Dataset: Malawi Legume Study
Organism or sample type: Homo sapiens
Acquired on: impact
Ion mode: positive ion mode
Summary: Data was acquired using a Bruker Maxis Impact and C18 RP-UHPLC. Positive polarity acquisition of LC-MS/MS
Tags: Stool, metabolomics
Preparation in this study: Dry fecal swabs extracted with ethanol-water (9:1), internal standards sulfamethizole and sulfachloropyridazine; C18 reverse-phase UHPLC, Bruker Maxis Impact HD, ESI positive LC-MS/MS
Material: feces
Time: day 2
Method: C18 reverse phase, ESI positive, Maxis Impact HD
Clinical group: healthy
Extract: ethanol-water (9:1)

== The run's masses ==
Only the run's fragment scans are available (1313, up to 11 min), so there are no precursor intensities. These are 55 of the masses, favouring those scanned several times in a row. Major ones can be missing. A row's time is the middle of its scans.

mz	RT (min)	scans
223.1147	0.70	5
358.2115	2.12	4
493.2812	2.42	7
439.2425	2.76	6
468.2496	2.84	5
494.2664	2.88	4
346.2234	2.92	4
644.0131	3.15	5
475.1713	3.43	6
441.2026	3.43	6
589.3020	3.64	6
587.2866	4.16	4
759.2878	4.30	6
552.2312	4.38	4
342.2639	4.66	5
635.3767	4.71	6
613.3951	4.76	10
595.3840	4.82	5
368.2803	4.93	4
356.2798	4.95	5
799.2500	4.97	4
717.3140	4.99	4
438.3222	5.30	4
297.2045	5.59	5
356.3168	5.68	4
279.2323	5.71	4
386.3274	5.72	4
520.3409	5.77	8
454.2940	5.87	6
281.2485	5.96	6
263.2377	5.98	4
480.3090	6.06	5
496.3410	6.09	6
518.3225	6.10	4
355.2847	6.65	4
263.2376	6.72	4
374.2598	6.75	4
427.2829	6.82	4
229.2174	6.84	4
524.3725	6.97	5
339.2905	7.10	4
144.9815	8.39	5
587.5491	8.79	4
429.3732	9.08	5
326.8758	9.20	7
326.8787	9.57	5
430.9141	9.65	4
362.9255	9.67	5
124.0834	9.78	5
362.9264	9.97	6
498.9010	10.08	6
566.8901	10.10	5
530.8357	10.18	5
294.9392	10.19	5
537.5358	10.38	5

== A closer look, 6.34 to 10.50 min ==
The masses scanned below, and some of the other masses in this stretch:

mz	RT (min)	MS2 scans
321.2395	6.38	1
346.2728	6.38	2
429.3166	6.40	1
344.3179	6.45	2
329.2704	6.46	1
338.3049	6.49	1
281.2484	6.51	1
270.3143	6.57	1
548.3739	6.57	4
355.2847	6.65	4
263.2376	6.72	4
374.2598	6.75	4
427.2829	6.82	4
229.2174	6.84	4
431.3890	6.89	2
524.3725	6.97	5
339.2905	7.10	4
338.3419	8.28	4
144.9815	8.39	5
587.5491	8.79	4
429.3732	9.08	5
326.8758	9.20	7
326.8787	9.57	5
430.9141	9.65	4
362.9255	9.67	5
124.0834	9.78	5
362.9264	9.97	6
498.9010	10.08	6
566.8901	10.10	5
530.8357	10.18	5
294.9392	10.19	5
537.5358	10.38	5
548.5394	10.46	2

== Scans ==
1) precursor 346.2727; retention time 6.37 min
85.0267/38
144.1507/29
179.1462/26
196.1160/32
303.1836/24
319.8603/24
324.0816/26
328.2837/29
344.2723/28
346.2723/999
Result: Best ion formula, uncertain: C22H36NO2+. This scan alone may not settle the call.

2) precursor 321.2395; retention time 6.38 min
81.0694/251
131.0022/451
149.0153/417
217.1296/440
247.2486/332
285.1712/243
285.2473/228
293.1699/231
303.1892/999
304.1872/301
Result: Best ion formula, uncertain: C18H34NaO3+. This scan alone may not settle the call. Much of the strong signal is not assigned to this ion.

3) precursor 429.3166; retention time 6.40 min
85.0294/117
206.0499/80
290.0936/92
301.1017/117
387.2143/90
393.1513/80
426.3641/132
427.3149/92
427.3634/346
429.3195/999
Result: Fragments with one fitting formula: 85.0294 C4H5O2+. No formula scored well. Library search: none.

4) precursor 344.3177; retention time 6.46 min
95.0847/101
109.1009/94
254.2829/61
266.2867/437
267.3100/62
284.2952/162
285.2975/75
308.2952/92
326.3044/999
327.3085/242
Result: Tentatively the lipid Cer 20:0;O2 (C20H41NO3, [M+H]+). This scan alone may not settle the call. (p = 0.54).
Fragment ions:
- 326.3044 C20H40NO2+ (loss of H2O)
- 308.2952 C20H38NO+ (loss of 2 H2O)
- 284.2952 C18H38NO+ (loss of C2H4O2)
- 254.2829 C17H36N+ (loss of C3H6O3)
- 109.1009 C8H13+
- 95.0847 C7H11+

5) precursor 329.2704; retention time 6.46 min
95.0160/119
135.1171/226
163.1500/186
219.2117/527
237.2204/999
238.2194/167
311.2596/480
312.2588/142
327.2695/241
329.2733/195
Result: Tentatively the lipid MG 16:1 (C19H36O4, [M+H]+). (p = 0.56).
Fragment ions:
- 311.2596 C19H35O3+ (loss of H2O)
- 237.2204 C16H29O+ (loss of C3H8O3)
- 219.2117 C16H27+
- 135.1171 C10H15+

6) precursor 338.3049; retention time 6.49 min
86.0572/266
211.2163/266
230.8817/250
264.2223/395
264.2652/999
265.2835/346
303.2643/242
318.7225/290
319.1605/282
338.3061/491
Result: Best ion formula, uncertain: C21H40NO2+. This scan alone may not settle the call.

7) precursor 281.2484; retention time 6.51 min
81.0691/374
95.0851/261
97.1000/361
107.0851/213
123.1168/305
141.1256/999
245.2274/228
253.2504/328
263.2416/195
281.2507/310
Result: Composition C18H33O2+; not identified further. This scan alone may not settle the call.

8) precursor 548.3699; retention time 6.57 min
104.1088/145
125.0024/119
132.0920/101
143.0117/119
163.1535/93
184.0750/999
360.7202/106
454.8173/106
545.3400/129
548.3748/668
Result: Tentatively the lipid LPC 20:2 (C28H54NO7P, [M+H]+). (p = 0.61).
Fragment ions:
- 548.3748 precursor
- 184.0750 C12H10NO+

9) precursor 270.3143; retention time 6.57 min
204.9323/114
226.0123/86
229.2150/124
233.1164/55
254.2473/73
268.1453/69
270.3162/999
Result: Best ion formula, uncertain: C18H40N+. This scan alone may not settle the call.

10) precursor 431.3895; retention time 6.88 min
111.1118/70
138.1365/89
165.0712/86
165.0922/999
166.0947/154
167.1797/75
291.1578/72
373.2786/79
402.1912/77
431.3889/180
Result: Composition C29H51O2+; not identified further. (p = 0.97).
Fragment ions:
- 431.3889 precursor
- 167.1797 C12H23+
- 165.0922 C10H13O2+

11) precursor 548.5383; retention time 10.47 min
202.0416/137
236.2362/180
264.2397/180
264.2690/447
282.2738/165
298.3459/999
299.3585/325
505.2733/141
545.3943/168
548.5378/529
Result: Fragments are those of a ceramide. Mass fits Cer 36:1;O2, C36H71NO3, as [M+H-H2O]+. Only the total of carbons and double bonds is known.
Fragment ions:
- 548.5378 precursor
- 298.3459 C20H44N+
- 264.2690 C18H34N+
- 236.2362 C16H30N+

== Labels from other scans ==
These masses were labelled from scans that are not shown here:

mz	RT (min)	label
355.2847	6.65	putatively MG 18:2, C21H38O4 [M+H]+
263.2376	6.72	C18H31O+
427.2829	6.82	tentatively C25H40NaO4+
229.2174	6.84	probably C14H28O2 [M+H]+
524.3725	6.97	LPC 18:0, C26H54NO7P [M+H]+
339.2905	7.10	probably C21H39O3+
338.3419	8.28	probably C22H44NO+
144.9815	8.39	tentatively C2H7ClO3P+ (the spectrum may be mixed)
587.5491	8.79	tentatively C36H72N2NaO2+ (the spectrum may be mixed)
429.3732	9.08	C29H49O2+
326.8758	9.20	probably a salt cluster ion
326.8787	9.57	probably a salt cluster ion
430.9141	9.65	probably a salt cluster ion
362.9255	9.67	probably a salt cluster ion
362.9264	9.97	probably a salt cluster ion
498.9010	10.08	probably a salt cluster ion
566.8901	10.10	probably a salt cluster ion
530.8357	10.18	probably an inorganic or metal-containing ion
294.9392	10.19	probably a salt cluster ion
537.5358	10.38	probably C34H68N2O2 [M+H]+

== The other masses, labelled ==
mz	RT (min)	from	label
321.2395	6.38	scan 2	tentatively C18H34NaO3+ (the spectrum may be mixed)
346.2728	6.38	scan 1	tentatively C22H36NO2+
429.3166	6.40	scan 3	no label
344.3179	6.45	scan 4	tentatively Cer 20:0;O2, C20H41NO3 [M+H]+
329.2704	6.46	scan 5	tentatively MG 16:1, C19H36O4 [M+H]+
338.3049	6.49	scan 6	tentatively C21H40NO2+
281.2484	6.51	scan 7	probably C18H33O2+
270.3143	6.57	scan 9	tentatively C18H40N+
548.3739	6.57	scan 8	tentatively LPC 20:2, C28H54NO7P [M+H]+
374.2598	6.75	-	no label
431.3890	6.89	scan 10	C29H51O2+
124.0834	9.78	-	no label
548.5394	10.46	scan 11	Cer 36:1;O2, C36H71NO3 [M+H-H2O]+